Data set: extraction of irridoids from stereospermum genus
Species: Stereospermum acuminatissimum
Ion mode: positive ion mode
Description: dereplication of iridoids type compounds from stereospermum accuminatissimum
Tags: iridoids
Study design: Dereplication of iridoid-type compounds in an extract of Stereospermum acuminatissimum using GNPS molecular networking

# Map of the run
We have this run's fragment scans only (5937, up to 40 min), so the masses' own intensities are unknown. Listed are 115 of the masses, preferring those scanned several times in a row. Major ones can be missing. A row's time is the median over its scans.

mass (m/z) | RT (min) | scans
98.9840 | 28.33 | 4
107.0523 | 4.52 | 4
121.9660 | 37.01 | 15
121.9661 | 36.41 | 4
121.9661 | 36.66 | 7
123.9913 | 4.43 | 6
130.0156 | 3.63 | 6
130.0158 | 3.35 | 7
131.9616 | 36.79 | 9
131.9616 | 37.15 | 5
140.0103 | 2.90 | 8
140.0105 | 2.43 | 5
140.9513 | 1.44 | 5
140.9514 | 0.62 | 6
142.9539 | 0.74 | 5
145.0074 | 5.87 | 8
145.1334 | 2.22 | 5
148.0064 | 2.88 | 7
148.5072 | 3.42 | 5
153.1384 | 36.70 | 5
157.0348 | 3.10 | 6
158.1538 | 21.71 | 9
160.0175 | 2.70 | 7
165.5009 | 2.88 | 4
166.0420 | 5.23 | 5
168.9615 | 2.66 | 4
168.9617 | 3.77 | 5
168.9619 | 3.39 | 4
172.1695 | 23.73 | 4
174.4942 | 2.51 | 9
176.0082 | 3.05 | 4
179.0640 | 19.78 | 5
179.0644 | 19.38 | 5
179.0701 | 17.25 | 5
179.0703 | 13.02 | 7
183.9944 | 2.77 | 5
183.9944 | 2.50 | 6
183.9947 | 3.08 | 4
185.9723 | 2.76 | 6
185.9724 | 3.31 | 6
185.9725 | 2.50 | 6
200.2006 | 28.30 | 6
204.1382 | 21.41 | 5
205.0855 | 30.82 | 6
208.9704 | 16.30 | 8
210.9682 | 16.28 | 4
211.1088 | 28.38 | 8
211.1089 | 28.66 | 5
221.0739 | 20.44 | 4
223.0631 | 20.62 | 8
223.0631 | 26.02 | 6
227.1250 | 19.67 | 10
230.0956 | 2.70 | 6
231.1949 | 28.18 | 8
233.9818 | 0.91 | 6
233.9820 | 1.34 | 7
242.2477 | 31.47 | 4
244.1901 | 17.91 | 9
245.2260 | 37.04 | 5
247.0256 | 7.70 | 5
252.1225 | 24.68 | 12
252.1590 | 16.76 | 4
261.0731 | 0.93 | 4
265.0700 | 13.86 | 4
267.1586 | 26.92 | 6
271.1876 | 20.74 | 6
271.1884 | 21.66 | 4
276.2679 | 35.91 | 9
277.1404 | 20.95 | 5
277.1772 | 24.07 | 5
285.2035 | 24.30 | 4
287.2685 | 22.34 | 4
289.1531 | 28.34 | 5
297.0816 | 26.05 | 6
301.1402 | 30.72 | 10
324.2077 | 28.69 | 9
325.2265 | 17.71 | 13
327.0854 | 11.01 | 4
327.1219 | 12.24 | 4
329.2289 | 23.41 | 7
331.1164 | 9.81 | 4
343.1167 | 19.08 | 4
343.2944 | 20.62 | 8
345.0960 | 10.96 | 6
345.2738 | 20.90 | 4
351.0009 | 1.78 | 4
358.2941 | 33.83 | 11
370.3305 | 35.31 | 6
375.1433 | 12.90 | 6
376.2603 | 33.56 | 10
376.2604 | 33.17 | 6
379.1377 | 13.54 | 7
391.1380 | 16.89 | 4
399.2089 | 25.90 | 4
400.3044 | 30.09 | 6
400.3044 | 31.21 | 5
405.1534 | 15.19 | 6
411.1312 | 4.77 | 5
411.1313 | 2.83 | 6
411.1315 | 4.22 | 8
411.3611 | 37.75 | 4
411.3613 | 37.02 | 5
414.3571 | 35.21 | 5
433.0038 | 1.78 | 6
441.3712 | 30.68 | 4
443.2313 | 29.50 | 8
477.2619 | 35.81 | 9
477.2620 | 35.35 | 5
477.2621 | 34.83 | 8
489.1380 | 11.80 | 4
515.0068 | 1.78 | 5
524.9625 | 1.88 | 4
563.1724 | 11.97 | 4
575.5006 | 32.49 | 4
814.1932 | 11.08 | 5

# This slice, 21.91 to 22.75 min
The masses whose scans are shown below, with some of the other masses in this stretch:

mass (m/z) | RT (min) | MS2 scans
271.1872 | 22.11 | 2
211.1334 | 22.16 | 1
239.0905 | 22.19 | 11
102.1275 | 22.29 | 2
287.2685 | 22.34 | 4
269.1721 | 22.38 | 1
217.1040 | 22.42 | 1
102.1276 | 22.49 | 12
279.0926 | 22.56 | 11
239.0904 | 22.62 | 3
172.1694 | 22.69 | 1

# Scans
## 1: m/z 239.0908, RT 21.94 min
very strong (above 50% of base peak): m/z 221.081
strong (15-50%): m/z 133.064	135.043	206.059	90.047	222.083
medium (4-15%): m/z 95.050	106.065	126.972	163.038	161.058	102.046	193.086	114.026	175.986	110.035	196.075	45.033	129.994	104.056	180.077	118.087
The ion is C12H15O5+. (p = 1.00).
Fragment ions: m/z 45.033 C2H5O+ (C10H10O4 lost); m/z 90.047 C7H6+•; m/z 95.050 C6H7O+ (C6H8O4 lost); m/z 102.046 C8H6+•; m/z 133.064 C9H9O+ (C3H6O4 lost); m/z 135.043 C8H7O2+ (C4H8O3 lost); m/z 163.038 C9H7O3+ (C3H8O2 lost); m/z 193.086 C11H13O3+ (CH2O2 lost); m/z 221.081 C12H13O4+ (H2O lost)

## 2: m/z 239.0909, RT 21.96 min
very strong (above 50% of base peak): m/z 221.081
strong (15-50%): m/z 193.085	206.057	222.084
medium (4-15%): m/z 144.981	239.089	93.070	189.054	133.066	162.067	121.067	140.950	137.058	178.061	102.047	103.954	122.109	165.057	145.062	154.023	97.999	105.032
The ion is C12H15O5+. (p = 1.00).
Fragment ions: m/z 93.070 C7H9+ (C5H6O5 lost); m/z 189.054 C11H9O3+; m/z 193.085 C11H13O3+ (CH2O2 lost); m/z 206.057 C11H10O4+•; m/z 221.081 C12H13O4+ (H2O lost); m/z 239.089 C12H15O5+ (precursor)

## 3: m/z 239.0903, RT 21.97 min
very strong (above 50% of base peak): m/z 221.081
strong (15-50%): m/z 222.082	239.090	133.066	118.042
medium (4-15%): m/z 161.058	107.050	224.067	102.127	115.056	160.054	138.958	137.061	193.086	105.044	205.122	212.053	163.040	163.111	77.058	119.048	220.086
The ion is C12H15O5+. (p = 0.99).
Fragment ions: m/z 107.050 C7H7O+ (C5H8O4 lost); m/z 118.042 C8H6O+•; m/z 119.048 C8H7O+ (C4H8O4 lost); m/z 133.066 C9H9O+ (C3H6O4 lost); m/z 163.040 C9H7O3+ (C3H8O2 lost); m/z 193.086 C11H13O3+ (CH2O2 lost); m/z 221.081 C12H13O4+ (H2O lost); m/z 224.067 C11H12O5+•; m/z 239.090 C12H15O5+ (precursor)

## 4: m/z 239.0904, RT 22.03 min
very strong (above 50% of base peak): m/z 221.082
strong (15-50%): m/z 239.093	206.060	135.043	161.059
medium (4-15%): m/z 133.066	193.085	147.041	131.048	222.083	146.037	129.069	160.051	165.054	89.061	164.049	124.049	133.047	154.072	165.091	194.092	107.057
The ion is C12H15O5+. (p = 0.99).
Fragment ions: m/z 131.048 C9H7O+ (C3H8O4 lost); m/z 135.043 C8H7O2+ (C4H8O3 lost); m/z 146.037 C9H6O2+•; m/z 165.054 C9H9O3+ (C3H6O2 lost); m/z 165.091 C10H13O2+ (C2H2O3 lost); m/z 193.085 C11H13O3+ (CH2O2 lost); m/z 221.082 C12H13O4+ (H2O lost); m/z 239.093 C12H15O5+ (precursor)

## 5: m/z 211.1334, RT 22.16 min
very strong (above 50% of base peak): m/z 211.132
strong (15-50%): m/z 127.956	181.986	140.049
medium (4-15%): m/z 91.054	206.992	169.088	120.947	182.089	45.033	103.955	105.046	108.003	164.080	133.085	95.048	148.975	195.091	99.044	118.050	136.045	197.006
Precursor loses C3H6 to 169.088. Small ions: 99.044 C5H7O2+, 91.054 C7H7+, 45.033 C2H5O+.

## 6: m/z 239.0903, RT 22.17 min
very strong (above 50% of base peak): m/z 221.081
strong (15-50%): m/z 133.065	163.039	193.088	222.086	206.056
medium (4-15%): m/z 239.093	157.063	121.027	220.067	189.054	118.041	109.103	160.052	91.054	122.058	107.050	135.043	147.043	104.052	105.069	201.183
The ion is C12H15O5+. (p = 1.00).
Fragment ions: m/z 91.054 C7H7+ (C5H8O5 lost); m/z 105.069 C8H9+ (C4H6O5 lost); m/z 133.065 C9H9O+ (C3H6O4 lost); m/z 135.043 C8H7O2+ (C4H8O3 lost); m/z 147.043 C9H7O2+ (C3H8O3 lost); m/z 163.039 C9H7O3+ (C3H8O2 lost); m/z 221.081 C12H13O4+ (H2O lost); m/z 239.093 C12H15O5+ (precursor)

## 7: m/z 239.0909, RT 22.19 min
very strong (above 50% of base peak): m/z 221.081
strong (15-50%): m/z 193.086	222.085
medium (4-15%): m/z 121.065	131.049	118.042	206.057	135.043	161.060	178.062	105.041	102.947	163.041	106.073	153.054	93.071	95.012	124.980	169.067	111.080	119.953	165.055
The ion is C12H15O5+. (p = 1.00).
Fragment ions: m/z 93.071 C7H9+ (C5H6O5 lost); m/z 95.012 C5H3O2+ (C7H12O3 lost); m/z 111.080 C7H11O+ (C5H4O4 lost); m/z 118.042 C8H6O+•; m/z 121.065 C8H9O+ (C4H6O4 lost); m/z 131.049 C9H7O+ (C3H8O4 lost); m/z 135.043 C8H7O2+ (C4H8O3 lost); m/z 153.054 C8H9O3+ (C4H6O2 lost); m/z 161.060 C10H9O2+ (C2H6O3 lost); m/z 165.055 C9H9O3+ (C3H6O2 lost); m/z 178.062 C10H10O3+•; m/z 193.086 C11H13O3+ (CH2O2 lost); m/z 206.057 C11H10O4+•; m/z 221.081 C12H13O4+ (H2O lost)

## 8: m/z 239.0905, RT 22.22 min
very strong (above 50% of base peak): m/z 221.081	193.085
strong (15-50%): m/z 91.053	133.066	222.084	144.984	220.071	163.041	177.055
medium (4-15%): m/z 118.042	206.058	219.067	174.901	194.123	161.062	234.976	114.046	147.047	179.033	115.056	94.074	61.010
The ion is C12H15O5+. (p = 1.00).
Fragment ions: m/z 114.046 C9H6+•; m/z 118.042 C8H6O+•; m/z 133.066 C9H9O+ (C3H6O4 lost); m/z 177.055 C10H9O3+ (C2H6O2 lost); m/z 179.033 C9H7O4+ (C3H8O lost); m/z 193.085 C11H13O3+ (CH2O2 lost); m/z 206.058 C11H10O4+•; m/z 221.081 C12H13O4+ (H2O lost)

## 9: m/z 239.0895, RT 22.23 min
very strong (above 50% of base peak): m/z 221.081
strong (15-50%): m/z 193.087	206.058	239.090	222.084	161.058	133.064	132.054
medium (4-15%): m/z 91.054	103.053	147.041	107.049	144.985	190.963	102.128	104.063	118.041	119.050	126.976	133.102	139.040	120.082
The ion is C12H15O5+. A better scan would help confirm this. (p = 0.98).
Fragment ions: m/z 91.054 C7H7+ (C5H8O5 lost); m/z 107.049 C7H7O+ (C5H8O4 lost); m/z 119.050 C8H7O+ (C4H8O4 lost); m/z 133.064 C9H9O+ (C3H6O4 lost); m/z 133.102 C10H13+ (C2H2O5 lost); m/z 139.040 C7H7O3+ (C5H8O2 lost); m/z 193.087 C11H13O3+ (CH2O2 lost); m/z 206.058 C11H10O4+•; m/z 221.081 C12H13O4+ (H2O lost); m/z 239.090 C12H15O5+ (precursor)

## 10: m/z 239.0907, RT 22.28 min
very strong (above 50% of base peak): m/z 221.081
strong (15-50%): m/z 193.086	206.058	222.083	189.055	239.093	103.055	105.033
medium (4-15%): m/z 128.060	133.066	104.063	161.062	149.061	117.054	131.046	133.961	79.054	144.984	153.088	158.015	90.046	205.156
The ion is C12H15O5+. (p = 0.99).
Fragment ions: m/z 79.054 C6H7+ (C6H8O5 lost); m/z 103.055 C8H7+ (C4H8O5 lost); m/z 117.054 C5H9O3+ (C7H6O2 lost); m/z 149.061 C9H9O2+ (C3H6O3 lost); m/z 189.055 C11H9O3+; m/z 193.086 C11H13O3+ (CH2O2 lost); m/z 206.058 C11H10O4+•; m/z 221.081 C12H13O4+ (H2O lost); m/z 239.093 C12H15O5+ (precursor)

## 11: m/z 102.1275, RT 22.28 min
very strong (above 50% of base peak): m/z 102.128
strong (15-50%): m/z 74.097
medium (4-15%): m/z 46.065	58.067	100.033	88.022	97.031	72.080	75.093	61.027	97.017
Ion C6H16N+, likely [M+H]+ of C6H15N; structure open. (p = 0.99). Class: Organonitrogen compounds.
Fragment ions: m/z 46.065 C2H8N+ (C4H8 lost); m/z 72.080 C4H10N+ (C2H6 lost); m/z 74.097 C4H12N+ (C2H4 lost); m/z 102.128 C6H16N+ (precursor)
Ranked candidates for C6H15N [M+H]+: Triethylamine, CCN(CC)CC 0.46; hexylamine, CCCCCCN 0.17; 1,3-Dimethylbutylamine, CC(C)CC(C)N 0.06; none of these 0.31

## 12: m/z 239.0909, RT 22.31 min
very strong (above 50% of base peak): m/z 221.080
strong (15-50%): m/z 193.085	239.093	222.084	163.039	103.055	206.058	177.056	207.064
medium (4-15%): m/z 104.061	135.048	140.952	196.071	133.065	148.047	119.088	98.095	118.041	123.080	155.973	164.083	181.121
The ion is C12H15O5+. (p = 0.99).
Fragment ions: m/z 103.055 C8H7+ (C4H8O5 lost); m/z 104.061 C8H8+•; m/z 123.080 C8H11O+ (C4H4O4 lost); m/z 133.065 C9H9O+ (C3H6O4 lost); m/z 163.039 C9H7O3+ (C3H8O2 lost); m/z 177.056 C10H9O3+ (C2H6O2 lost); m/z 193.085 C11H13O3+ (CH2O2 lost); m/z 206.058 C11H10O4+•; m/z 221.080 C12H13O4+ (H2O lost); m/z 239.093 C12H15O5+ (precursor)

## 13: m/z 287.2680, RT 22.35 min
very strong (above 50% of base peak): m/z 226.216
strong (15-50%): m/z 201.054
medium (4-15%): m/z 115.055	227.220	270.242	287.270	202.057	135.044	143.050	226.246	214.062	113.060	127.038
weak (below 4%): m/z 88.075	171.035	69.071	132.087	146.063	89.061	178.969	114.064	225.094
Ion C16H35N2O2+, likely [M+H]+ of C16H34N2O2; structure open. (p = 0.70).
Fragment ions: m/z 113.060 C6H9O2+; m/z 226.216 C14H28NO+ (C2H7NO lost); m/z 287.270 C16H35N2O2+ (precursor)
Ranked candidates for C16H34N2O2 [M+H]+: N-[2-(2-hydroxyethylamino)ethyl]dodecanamide, CCCCCCCCCCCC(=O)NCCNCCO 0.19; N-[2-(2-aminoethoxy)ethyl]dodecanamide, CCCCCCCCCCCC(=O)NCCOCCN 0.06; none of these 0.75

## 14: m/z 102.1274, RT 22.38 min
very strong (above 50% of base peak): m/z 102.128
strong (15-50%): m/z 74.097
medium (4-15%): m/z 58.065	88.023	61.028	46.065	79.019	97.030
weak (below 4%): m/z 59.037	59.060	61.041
Ion formula probably C6H16N+.

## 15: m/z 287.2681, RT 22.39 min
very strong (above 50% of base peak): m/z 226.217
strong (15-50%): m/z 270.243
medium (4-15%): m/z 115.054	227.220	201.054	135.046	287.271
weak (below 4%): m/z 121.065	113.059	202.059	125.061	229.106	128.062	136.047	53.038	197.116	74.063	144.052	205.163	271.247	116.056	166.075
The ion is C16H35N2O2+. (p = 0.97).
Fragment ions: m/z 226.217 C14H28NO+ (C2H7NO lost); m/z 270.243 C16H32NO2+ (NH3 lost); m/z 287.271 C16H35N2O2+ (precursor)

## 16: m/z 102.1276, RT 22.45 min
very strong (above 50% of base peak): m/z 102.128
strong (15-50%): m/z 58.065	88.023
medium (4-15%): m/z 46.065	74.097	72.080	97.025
Ion C6H16N+, likely [M+H]+ of C6H15N; structure open. (p = 0.91). Class: Organonitrogen compounds.
Fragment ions: m/z 46.065 C2H8N+ (C4H8 lost); m/z 58.065 C3H8N+ (C3H8 lost); m/z 72.080 C4H10N+ (C2H6 lost); m/z 74.097 C4H12N+ (C2H4 lost); m/z 102.128 C6H16N+ (precursor)
Ranked candidates for C6H15N [M+H]+: Triethylamine, CCN(CC)CC 0.37; none of these 0.63

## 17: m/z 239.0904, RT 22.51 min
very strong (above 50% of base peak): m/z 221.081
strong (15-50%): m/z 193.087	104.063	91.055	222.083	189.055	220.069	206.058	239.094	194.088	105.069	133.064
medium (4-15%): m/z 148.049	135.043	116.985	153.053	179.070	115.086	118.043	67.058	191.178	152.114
The ion is C12H15O5+. (p = 0.99).
Fragment ions: m/z 91.055 C7H7+ (C5H8O5 lost); m/z 104.063 C8H8+•; m/z 105.069 C8H9+ (C4H6O5 lost); m/z 133.064 C9H9O+ (C3H6O4 lost); m/z 135.043 C8H7O2+ (C4H8O3 lost); m/z 179.070 C10H11O3+ (C2H4O2 lost); m/z 189.055 C11H9O3+; m/z 193.087 C11H13O3+ (CH2O2 lost); m/z 206.058 C11H10O4+•; m/z 221.081 C12H13O4+ (H2O lost); m/z 239.094 C12H15O5+ (precursor)

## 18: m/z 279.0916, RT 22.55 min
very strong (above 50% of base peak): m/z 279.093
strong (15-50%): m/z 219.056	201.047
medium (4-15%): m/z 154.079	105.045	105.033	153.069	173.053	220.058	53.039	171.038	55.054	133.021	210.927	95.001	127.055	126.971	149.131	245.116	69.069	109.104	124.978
Ion formula probably C18H16OP+.

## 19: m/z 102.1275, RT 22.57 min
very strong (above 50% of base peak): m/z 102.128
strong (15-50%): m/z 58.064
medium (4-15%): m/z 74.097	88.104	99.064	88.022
Ion C6H16N+, likely [M+H]+ of C6H15N; structure open. (p = 0.98). Class: Organonitrogen compounds.
Fragment ions: m/z 58.064 C3H8N+ (C3H8 lost); m/z 74.097 C4H12N+ (C2H4 lost); m/z 102.128 C6H16N+ (precursor)
Ranked candidates for C6H15N [M+H]+: hexylamine, CCCCCCN 0.32; Triethylamine, CCN(CC)CC 0.30; 1,3-Dimethylbutylamine, CC(C)CC(C)N 0.08; none of these 0.30

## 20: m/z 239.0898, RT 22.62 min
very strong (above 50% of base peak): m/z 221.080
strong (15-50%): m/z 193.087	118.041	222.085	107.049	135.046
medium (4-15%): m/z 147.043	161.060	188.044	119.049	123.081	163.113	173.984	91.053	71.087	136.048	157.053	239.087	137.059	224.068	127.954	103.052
Ion formula probably C12H15O5+. (p = 0.85).
Fragment ions: m/z 71.087 C5H11+ (C7H4O5 lost); m/z 107.049 C7H7O+ (C5H8O4 lost); m/z 118.041 C8H6O+•; m/z 119.049 C8H7O+ (C4H8O4 lost); m/z 123.081 C8H11O+ (C4H4O4 lost); m/z 137.059 C8H9O2+ (C4H6O3 lost); m/z 161.060 C10H9O2+ (C2H6O3 lost); m/z 193.087 C11H13O3+ (CH2O2 lost); m/z 221.080 C12H13O4+ (H2O lost)

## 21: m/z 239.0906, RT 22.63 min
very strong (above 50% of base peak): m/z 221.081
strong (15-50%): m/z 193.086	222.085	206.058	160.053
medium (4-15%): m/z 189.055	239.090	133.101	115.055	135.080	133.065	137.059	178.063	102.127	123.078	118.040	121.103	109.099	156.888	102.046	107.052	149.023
The ion is C12H15O5+. (p = 1.00).
Fragment ions: m/z 115.055 C9H7+ (C3H8O5 lost); m/z 133.065 C9H9O+ (C3H6O4 lost); m/z 133.101 C10H13+ (C2H2O5 lost); m/z 135.080 C9H11O+ (C3H4O4 lost); m/z 137.059 C8H9O2+ (C4H6O3 lost); m/z 149.023 C8H5O3+ (C4H10O2 lost); m/z 189.055 C11H9O3+; m/z 193.086 C11H13O3+ (CH2O2 lost); m/z 206.058 C11H10O4+•; m/z 221.081 C12H13O4+ (H2O lost); m/z 239.090 C12H15O5+ (precursor)

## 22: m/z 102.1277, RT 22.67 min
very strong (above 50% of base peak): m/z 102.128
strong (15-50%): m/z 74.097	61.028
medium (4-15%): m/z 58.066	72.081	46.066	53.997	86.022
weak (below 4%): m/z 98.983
Ion C6H16N+, likely [M+H]+ of C6H15N; structure open. (p = 0.95). Class: Organonitrogen compounds.
Fragment ions: m/z 46.066 C2H8N+ (C4H8 lost); m/z 58.066 C3H8N+ (C3H8 lost); m/z 72.081 C4H10N+ (C2H6 lost); m/z 74.097 C4H12N+ (C2H4 lost); m/z 102.128 C6H16N+ (precursor)
Ranked candidates for C6H15N [M+H]+: Triethylamine, CCN(CC)CC 0.38; none of these 0.62

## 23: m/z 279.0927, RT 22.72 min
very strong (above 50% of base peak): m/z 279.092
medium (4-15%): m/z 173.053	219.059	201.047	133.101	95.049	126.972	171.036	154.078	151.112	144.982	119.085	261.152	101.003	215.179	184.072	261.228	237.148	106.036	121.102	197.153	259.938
Precursor loses C6H6 to 201.047.

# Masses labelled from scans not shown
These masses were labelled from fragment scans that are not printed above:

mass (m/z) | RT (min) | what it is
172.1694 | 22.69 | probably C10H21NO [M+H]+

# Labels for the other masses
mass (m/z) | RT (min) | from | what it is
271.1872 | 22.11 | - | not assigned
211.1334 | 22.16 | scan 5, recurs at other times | not assigned (perhaps background, or a peak's tail)
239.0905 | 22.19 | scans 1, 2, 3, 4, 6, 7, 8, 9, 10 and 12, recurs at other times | C12H15O5+ (perhaps background, or a peak's tail)
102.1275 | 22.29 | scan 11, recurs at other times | probably C6H15N [M+H]+ (perhaps background, or a peak's tail)
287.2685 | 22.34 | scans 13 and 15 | probably C16H34N2O2 [M+H]+
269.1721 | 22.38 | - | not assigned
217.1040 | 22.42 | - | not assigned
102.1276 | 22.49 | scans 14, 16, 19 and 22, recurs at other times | probably C6H15N [M+H]+ (perhaps background, or a peak's tail)
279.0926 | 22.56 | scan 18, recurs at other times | tentatively C18H16OP+ (perhaps background, or a peak's tail)
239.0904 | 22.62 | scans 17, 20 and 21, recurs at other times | C12H15O5+ (perhaps background, or a peak's tail)